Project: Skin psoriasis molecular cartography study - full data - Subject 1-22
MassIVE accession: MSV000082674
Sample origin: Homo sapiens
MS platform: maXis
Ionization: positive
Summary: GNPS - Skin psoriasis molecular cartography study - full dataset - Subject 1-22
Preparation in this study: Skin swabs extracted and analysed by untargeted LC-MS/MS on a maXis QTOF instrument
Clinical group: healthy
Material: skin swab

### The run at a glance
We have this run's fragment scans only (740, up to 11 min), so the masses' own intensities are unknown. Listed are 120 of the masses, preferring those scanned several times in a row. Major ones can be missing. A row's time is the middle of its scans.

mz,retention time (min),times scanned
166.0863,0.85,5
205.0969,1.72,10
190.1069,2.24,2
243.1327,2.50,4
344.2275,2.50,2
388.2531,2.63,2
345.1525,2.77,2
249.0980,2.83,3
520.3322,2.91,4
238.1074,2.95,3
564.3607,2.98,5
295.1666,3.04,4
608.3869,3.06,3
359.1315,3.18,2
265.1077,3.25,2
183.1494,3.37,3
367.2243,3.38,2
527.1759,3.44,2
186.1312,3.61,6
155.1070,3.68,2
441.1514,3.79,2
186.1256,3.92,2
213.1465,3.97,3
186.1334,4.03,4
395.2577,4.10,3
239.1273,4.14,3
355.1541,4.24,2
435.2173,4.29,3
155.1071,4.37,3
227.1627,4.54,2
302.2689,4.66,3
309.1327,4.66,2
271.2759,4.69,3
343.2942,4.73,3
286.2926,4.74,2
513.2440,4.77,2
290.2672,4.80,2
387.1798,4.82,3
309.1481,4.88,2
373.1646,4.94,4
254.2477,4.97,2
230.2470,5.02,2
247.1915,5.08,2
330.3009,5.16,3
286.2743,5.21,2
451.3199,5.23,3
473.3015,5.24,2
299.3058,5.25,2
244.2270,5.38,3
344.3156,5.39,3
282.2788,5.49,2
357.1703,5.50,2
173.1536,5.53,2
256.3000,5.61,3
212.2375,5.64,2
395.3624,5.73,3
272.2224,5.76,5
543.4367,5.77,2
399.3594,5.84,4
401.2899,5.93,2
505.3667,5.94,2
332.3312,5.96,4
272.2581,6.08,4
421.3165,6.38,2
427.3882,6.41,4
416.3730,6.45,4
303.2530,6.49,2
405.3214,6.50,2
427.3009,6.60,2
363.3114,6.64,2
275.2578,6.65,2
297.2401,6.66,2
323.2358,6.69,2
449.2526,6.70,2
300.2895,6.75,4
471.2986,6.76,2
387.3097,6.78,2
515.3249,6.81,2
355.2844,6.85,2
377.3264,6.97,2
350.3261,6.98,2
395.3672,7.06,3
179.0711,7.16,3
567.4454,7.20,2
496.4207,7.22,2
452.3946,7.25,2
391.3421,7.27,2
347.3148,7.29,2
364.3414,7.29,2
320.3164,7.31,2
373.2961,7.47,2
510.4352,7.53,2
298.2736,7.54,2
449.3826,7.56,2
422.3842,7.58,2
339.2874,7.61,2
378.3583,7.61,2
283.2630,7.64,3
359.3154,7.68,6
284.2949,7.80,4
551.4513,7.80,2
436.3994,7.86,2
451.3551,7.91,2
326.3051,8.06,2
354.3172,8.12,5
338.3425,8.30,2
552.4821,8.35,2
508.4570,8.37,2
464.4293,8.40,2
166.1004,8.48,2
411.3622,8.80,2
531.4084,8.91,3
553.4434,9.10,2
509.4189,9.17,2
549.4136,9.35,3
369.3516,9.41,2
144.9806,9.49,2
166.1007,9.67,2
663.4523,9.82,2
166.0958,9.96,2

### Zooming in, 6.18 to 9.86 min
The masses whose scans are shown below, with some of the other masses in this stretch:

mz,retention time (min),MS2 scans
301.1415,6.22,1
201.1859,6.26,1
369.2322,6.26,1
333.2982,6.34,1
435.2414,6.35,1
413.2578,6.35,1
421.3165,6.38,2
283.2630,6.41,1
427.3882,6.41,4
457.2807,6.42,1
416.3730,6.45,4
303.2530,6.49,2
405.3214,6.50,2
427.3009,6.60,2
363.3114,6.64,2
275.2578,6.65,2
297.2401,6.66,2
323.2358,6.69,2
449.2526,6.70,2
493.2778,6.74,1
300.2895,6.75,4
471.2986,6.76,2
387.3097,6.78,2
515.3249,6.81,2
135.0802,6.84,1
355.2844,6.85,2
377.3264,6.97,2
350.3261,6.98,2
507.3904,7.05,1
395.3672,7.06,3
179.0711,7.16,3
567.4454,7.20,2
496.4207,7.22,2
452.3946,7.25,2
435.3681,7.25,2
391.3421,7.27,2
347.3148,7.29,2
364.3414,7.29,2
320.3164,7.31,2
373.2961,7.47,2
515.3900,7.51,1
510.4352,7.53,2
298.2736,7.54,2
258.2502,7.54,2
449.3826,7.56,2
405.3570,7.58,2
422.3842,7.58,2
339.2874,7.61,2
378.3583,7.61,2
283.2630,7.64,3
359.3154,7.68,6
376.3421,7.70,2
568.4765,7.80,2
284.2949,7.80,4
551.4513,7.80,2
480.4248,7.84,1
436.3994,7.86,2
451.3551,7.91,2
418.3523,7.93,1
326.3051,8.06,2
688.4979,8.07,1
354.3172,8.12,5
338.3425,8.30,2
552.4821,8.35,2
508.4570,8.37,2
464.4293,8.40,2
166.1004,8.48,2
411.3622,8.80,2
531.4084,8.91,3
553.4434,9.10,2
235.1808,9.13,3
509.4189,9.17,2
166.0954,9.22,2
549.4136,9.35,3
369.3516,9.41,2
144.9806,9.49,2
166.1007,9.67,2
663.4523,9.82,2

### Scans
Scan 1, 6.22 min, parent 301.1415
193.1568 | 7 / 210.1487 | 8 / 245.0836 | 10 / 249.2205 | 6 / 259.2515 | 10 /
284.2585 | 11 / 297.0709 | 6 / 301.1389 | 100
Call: Composition C16H22NaO4+; not identified further. This scan alone may not settle the call.

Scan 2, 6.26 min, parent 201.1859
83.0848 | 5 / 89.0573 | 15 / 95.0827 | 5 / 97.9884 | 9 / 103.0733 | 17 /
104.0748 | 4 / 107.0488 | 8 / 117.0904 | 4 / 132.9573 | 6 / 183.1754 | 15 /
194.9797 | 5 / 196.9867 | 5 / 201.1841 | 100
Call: Tentative composition C12H25O2+.

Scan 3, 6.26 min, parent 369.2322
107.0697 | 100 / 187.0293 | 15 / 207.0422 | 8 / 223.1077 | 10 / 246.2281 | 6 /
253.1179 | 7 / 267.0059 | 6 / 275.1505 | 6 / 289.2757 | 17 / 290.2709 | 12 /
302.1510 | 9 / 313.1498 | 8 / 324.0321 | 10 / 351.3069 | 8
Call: Likely formula C17H36O6S ([M+H]+, ion C17H37O6S+). Class: Organic sulfuric acids and derivatives. This scan alone may not settle the call.
Ranked candidates for C17H36O6S [M+H]+: 2-(2-tridecoxyethoxy)ethyl hydrogen sulfate, CCCCCCCCCCCCCOCCOCCOS(=O)(=O)O, p=0.33 | 2-(2-tridecan-2-yloxyethoxy)ethyl hydrogen sulfate, CCCCCCCCCCCC(C)OCCOCCOS(=O)(=O)O, p=0.09 | not listed, p=0.58

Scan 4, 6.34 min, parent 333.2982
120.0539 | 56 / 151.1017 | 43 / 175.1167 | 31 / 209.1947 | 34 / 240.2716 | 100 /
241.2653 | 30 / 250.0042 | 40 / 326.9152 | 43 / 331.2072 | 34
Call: Tentative composition C19H41O4+. This scan alone may not settle the call.

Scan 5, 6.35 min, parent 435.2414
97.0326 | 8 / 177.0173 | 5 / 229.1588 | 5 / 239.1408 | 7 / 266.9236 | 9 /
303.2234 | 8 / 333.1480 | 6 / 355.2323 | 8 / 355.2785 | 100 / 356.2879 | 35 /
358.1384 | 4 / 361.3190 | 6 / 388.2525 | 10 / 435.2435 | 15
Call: Tentative composition C19H40NaO7S+. This scan alone may not settle the call.

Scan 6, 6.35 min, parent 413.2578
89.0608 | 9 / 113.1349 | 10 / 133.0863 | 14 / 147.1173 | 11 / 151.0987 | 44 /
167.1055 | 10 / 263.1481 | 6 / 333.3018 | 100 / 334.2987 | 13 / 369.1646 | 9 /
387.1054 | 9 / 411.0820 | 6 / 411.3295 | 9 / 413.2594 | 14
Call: Tentative composition C19H41O7S+. This ion alone may not settle the call.

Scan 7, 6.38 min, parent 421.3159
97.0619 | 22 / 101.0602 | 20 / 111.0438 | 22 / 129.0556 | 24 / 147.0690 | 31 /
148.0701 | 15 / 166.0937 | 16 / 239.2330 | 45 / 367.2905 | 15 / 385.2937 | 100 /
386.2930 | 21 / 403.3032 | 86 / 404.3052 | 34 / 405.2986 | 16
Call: Tentatively 2,3,4,5,6-pentahydroxyhexyl hexadecanoate, CCCCCCCCCCCCCCCC(=O)OCC(O)C(O)C(O)C(O)CO or a related isomer (C22H44O7, [M+H]+).

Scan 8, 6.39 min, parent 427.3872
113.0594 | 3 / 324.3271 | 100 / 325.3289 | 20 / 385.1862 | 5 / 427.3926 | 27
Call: Tentatively carboxymethyl-dimethyl-[3-(octadecanoylamino)propyl]azanium, CCCCCCCCCCCCCCCCCC(=O)NCCC[N+](C)(C)CC(=O)[O-] or a related isomer (C25H50N2O3, [M+H]+). This scan alone may not settle the call.

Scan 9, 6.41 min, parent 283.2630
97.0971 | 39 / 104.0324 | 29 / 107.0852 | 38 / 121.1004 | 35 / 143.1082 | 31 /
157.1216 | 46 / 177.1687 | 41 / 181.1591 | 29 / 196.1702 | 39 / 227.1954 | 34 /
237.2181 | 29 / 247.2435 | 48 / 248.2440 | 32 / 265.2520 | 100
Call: Fragment formulas: 265.2520 C18H33O+, 247.2435 C18H31+, 157.1216 C9H17O2+. Composition C18H35O2+; not identified further. Some main peaks are unassigned, so the spectrum may be mixed.

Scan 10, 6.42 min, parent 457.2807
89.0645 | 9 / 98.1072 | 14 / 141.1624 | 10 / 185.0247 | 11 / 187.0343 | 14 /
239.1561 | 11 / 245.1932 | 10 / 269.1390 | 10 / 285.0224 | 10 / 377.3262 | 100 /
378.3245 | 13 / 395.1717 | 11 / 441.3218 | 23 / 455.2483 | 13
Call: Tentative composition C21H45O8S+. This scan alone may not settle the call.

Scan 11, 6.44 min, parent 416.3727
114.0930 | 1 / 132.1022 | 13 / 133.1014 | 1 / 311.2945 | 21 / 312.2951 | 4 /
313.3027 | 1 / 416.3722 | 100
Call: Fragments: 311.2945 C20H39O2+, 132.1022 C6H14NO2+. Tentatively CCCCCCCCCCCCCCCCCC(=O)OCCN(CCO)CCO or a related isomer (C24H49NO4, [M+H]+). Class: Fatty Acyls.

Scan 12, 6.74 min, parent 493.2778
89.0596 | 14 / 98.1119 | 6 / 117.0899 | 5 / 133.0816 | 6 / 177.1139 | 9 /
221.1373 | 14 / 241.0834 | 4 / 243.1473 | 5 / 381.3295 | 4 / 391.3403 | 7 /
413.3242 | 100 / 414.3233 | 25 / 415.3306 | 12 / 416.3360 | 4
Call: Tentatively CCCCCCCCCCCCCCOCCOCCOCCOCCOS(=O)(=O)O or a related isomer (C22H46O8S, [M+Na]+). Class: Organic sulfuric acids and derivatives. This scan alone may not settle the call.

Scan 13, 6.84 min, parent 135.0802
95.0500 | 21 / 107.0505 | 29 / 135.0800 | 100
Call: Tentative composition C9H11O+. This scan alone may not settle the call.

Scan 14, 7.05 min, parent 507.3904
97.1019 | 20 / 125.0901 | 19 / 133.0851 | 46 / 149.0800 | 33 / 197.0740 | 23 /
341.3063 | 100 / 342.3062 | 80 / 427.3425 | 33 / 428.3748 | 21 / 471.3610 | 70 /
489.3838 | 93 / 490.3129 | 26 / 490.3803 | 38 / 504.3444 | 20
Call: Likely formula C27H54O8 ([M+H]+, ion C27H55O8+).

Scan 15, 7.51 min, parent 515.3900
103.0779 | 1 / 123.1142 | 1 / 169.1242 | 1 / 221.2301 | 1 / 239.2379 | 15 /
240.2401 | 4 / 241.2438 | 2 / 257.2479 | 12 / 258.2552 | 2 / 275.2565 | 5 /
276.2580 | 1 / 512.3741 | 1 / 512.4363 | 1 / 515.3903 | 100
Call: Tentatively CCCCCCCCCCCCCCCOCCOCCOCCOCCOCCOCCO or a related isomer (C27H56O7, [M+Na]+). Class: Organooxygen compounds. This ion alone may not settle the call.

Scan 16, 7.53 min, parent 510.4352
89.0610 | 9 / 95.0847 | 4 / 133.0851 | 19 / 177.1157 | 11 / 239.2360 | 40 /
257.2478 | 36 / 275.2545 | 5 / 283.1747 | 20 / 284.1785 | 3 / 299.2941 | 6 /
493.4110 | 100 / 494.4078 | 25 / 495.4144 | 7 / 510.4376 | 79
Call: Elutes with scan 15, and the two masses fit one molecule, C27H56O7, as [M+Na]+ there and [M+NH4]+ here. So this ion is probably C27H60NO7+.

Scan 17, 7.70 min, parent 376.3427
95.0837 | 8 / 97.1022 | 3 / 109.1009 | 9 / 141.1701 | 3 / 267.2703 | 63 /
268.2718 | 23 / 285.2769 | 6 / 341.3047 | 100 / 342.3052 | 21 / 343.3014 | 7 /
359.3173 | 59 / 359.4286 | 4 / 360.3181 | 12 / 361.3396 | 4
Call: Tentatively the lipid MG 18:0 (C21H42O4, [M+NH4]+). This scan alone may not settle the call.

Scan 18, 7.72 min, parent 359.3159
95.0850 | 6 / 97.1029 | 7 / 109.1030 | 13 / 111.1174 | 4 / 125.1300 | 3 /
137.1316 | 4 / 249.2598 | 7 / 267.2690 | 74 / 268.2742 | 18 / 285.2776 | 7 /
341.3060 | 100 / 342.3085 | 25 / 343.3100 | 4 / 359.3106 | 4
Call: Elutes with scan 17, and together they fit one molecule, C21H42O4, as [M+NH4]+ there and [M+H]+ here. The ion is then C21H43O4+.

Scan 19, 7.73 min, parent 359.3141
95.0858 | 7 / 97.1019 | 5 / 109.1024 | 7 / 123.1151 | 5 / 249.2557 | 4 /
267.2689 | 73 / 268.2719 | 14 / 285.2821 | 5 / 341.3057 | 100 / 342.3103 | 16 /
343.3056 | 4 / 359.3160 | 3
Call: Appears at about the same time as scan 17, and together they fit one molecule, C21H42O4, as [M+NH4]+ there and [M+H]+ here. So this ion is probably C21H43O4+.

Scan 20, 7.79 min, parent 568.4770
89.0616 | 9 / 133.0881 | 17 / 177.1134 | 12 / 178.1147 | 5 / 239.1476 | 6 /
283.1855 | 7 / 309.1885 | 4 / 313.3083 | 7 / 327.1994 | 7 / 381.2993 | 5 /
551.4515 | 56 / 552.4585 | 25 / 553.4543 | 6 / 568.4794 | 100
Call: Composition C30H66NO8+; not identified further. Class: Organooxygen compounds.

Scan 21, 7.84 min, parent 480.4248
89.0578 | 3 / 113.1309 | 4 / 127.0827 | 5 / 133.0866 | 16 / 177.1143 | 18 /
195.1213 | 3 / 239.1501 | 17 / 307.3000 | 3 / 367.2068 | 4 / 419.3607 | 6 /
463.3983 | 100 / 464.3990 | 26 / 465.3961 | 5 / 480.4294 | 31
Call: Likely formula C26H54O6 ([M+NH4]+, ion C26H58NO6+). Class: Organooxygen compounds.
Ranked candidates for C26H54O6 [M+NH4]+: 2-[2-[2-[2-(2-hexadecoxyethoxy)ethoxy]ethoxy]ethoxy]ethanol, CCCCCCCCCCCCCCCCOCCOCCOCCOCCOCCO, p=0.46 | not listed, p=0.54

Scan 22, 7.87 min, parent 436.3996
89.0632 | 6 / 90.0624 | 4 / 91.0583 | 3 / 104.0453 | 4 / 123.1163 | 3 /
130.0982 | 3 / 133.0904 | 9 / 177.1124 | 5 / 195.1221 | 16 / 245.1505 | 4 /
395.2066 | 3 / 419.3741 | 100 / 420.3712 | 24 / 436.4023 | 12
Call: Composition C24H54NO5+; not identified further. Class: Organooxygen compounds.

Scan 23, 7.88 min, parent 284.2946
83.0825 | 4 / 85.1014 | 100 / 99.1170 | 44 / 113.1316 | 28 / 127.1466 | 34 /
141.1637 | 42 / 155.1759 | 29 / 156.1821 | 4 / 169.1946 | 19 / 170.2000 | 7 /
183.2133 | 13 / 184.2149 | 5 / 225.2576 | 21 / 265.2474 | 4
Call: Composition C18H38NO+; not identified further.

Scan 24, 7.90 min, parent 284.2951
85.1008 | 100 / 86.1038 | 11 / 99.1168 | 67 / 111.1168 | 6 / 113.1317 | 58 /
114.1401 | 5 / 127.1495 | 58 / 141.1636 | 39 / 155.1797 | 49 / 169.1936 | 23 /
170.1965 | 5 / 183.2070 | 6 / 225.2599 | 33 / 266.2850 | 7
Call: Composition C18H38NO+; not identified further.

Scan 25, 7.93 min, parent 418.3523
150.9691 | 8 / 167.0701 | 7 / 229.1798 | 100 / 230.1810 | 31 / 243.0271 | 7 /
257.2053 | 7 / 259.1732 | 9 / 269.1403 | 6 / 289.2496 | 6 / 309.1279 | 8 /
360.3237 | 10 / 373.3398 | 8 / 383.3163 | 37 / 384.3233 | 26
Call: Assigned product ions: 383.3163 C23H43O4+, 229.1798 C13H25O3+. Likely formula C23H44O5 ([M+NH4]+, ion C23H48NO5+). Class: Glycerolipids.

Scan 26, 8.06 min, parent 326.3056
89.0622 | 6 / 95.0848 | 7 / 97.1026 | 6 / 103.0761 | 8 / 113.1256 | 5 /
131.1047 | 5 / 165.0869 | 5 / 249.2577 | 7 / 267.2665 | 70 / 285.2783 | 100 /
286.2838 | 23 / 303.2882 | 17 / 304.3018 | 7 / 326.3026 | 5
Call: Composition C20H40NO2+; not identified further.

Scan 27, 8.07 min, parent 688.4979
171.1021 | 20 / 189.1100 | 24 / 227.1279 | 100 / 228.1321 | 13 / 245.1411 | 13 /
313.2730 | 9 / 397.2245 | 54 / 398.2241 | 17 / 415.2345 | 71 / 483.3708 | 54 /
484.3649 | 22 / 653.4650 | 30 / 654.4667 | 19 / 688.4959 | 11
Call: Composition C37H70NO10+; not identified further. Class: Glycerolipids.

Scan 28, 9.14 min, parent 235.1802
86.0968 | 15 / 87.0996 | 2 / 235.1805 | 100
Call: Likely formula C14H22N2O ([M+H]+, ion C14H23N2O+).

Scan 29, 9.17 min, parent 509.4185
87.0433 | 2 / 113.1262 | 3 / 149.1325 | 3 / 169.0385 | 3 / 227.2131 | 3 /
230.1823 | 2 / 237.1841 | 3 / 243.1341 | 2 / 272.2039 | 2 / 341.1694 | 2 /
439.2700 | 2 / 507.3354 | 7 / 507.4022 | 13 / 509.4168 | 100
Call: Fragment formulas: 237.1841 C15H25O2+, 149.1325 C11H17+, 87.0433 C4H7O2+. Tentative composition C31H57O5+.

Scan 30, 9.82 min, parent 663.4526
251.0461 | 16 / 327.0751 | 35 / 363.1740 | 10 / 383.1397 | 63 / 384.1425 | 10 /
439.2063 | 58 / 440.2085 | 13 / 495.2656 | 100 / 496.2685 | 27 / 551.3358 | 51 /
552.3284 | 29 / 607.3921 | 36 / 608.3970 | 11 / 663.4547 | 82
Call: Level 3: C42H63O4P | [M+H]+ | Tris(2,4-di-tert-butylphenyl)phosphate or isomer | CC(C)(C)c1ccc(OP(=O)(Oc2ccc(C(C)(C)C)cc2C(C)(C)C)Oc2ccc(C(C)(C)C)cc2C(C)(C)C)c(C(C)(C)C)c1. Belongs to Organic acids and derivatives / Organic phosphoric acids and derivatives.

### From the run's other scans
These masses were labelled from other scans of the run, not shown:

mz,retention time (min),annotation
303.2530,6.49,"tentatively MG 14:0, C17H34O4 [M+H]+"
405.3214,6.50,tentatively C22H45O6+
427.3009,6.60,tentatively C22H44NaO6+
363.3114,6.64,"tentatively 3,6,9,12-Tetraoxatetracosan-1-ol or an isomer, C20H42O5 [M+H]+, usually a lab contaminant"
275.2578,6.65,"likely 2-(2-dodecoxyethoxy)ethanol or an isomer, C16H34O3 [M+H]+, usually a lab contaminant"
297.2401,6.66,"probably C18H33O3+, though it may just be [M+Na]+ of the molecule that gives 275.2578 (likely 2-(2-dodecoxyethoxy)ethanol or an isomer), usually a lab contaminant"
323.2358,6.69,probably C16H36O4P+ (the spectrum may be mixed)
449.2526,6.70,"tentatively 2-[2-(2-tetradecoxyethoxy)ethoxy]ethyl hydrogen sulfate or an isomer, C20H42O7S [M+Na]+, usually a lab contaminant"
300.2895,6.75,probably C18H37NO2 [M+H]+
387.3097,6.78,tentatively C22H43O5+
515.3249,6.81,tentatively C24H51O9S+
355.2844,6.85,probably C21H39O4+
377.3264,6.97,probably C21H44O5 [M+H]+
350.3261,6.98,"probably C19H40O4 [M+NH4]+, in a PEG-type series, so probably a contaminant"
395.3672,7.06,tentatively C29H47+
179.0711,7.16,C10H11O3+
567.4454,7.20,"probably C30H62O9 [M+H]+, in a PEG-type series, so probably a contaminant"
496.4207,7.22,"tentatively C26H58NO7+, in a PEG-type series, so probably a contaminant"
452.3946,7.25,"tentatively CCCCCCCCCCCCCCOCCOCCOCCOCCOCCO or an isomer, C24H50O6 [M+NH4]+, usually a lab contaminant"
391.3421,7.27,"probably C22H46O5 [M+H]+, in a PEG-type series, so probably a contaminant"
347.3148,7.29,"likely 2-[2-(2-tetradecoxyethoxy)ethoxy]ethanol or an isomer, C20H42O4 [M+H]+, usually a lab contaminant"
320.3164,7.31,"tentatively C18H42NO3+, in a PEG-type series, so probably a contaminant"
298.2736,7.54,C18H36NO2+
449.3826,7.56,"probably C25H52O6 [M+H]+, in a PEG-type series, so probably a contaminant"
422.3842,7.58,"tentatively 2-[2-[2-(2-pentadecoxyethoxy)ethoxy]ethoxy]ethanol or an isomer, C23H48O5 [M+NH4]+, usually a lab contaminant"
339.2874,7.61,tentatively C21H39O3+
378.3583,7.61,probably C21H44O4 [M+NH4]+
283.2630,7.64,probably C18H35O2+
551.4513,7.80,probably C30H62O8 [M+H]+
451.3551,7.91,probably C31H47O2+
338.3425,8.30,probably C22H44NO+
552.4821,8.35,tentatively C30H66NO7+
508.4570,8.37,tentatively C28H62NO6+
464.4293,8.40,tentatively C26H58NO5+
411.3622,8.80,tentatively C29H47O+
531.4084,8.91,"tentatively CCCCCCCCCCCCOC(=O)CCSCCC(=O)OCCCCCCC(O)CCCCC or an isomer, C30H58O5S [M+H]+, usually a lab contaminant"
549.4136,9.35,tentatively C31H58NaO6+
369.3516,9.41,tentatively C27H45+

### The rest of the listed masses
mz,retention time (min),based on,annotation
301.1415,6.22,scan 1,probably C16H22NaO4+
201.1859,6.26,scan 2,tentatively C12H25O2+
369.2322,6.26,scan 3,probably C17H36O6S [M+H]+
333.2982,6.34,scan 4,tentatively C19H41O4+
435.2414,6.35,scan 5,tentatively C19H40NaO7S+
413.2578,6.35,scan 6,tentatively C19H41O7S+
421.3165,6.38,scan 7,"tentatively 2,3,4,5,6-pentahydroxyhexyl hexadecanoate or an isomer, C22H44O7 [M+H]+"
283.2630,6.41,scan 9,probably C18H35O2+ (the spectrum may be mixed)
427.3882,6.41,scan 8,"tentatively carboxymethyl-dimethyl-[3-(octadecanoylamino)propyl]azanium or an isomer, C25H50N2O3 [M+H]+, usually a lab contaminant"
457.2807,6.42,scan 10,tentatively C21H45O8S+
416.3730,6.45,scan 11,"tentatively CCCCCCCCCCCCCCCCCC(=O)OCCN(CCO)CCO or an isomer, C24H49NO4 [M+H]+, usually a lab contaminant"
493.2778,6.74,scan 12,"tentatively CCCCCCCCCCCCCCOCCOCCOCCOCCOS(=O)(=O)O or an isomer, C22H46O8S [M+Na]+, usually a lab contaminant"
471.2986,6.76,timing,"probably [M+H]+ of the molecule that gives 493.2778 (tentatively CCCCCCCCCCCCCCOCCOCCOCCOCCOS(=O)(=O)O or an isomer), usually a lab contaminant"
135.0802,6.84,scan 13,tentatively C9H11O+
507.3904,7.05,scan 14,probably C27H54O8 [M+H]+
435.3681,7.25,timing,"probably [M+H]+ of the molecule that gives 452.3946 (tentatively CCCCCCCCCCCCCCOCCOCCOCCOCCOCCO or an isomer), usually a lab contaminant"
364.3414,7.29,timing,"probably [M+NH4]+ of the molecule that gives 347.3148 (likely 2-[2-(2-tetradecoxyethoxy)ethoxy]ethanol or an isomer), usually a lab contaminant"
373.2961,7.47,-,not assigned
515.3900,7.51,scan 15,"tentatively CCCCCCCCCCCCCCCOCCOCCOCCOCCOCCOCCO or an isomer, C27H56O7 [M+Na]+, usually a lab contaminant"
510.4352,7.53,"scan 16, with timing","probably [M+NH4]+ of the molecule that gives 515.3900 (tentatively CCCCCCCCCCCCCCCOCCOCCOCCOCCOCCOCCO or an isomer), usually a lab contaminant"
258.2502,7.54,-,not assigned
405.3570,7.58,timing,"probably [M+H]+ of the molecule that gives 422.3842 (C23H48O5), usually a lab contaminant"
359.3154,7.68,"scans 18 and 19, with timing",probably [M+H]+ of the molecule that gives 376.3421 (tentatively MG 18:0)
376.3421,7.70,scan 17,"tentatively MG 18:0, C21H42O4 [M+NH4]+"
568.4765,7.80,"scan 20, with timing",probably [M+NH4]+ of the molecule that gives 551.4513 (C30H62O8)
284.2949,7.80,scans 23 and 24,C18H38NO+
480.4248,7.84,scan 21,"probably C26H54O6 [M+NH4]+, in a PEG-type series, so probably a contaminant"
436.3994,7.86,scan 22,"C24H54NO5+, in a PEG-type series, so probably a contaminant"
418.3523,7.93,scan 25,probably C23H44O5 [M+NH4]+
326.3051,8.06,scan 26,C20H40NO2+
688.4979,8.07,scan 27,C37H70NO10+
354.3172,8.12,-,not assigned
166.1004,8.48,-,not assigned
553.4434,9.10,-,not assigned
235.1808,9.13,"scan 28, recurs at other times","probably C14H22N2O [M+H]+ (perhaps background, or a peak's tail)"
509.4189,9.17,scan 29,tentatively C31H57O5+
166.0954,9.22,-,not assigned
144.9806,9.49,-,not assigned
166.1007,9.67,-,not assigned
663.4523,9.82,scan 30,"tentatively Tris(2,4-di-tert-butylphenyl)phosphate or an isomer, C42H63O4P [M+H]+, usually a lab contaminant"

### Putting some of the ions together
- At 6.74 min, 2 masses probably come from one molecule, tentatively CCCCCCCCCCCCCCOCCOCCOCCOCCOS(=O)(=O)O or an isomer (C22H46O8S), usually a lab contaminant: 493.2778 [M+Na]+ and 471.2986 [M+H]+.
- At 7.25 min, 2 masses probably come from one molecule, tentatively CCCCCCCCCCCCCCOCCOCCOCCOCCOCCO or an isomer (C24H50O6), usually a lab contaminant: 452.3946 [M+NH4]+ and 435.3681 [M+H]+.
- At 7.29 min, 2 masses probably come from one molecule, likely 2-[2-(2-tetradecoxyethoxy)ethoxy]ethanol or an isomer (C20H42O4), usually a lab contaminant: 347.3148 [M+H]+ and 364.3414 [M+NH4]+.
- At 7.51 min, 2 masses probably come from one molecule, tentatively CCCCCCCCCCCCCCCOCCOCCOCCOCCOCCOCCO or an isomer (C27H56O7), usually a lab contaminant: 515.3900 [M+Na]+ and 510.4352 [M+NH4]+.
- At 7.58 min, 2 masses probably come from one molecule, tentatively 2-[2-[2-(2-pentadecoxyethoxy)ethoxy]ethoxy]ethanol or an isomer (C23H48O5), usually a lab contaminant: 422.3842 [M+NH4]+ and 405.3570 [M+H]+.
- At 7.70 min, 2 masses probably come from one molecule, tentatively MG 18:0 (C21H42O4): 376.3421 [M+NH4]+ and 359.3154 [M+H]+.
- At 7.80 min, 2 masses probably come from one molecule, C30H62O8: 551.4513 [M+H]+ and 568.4765 [M+NH4]+.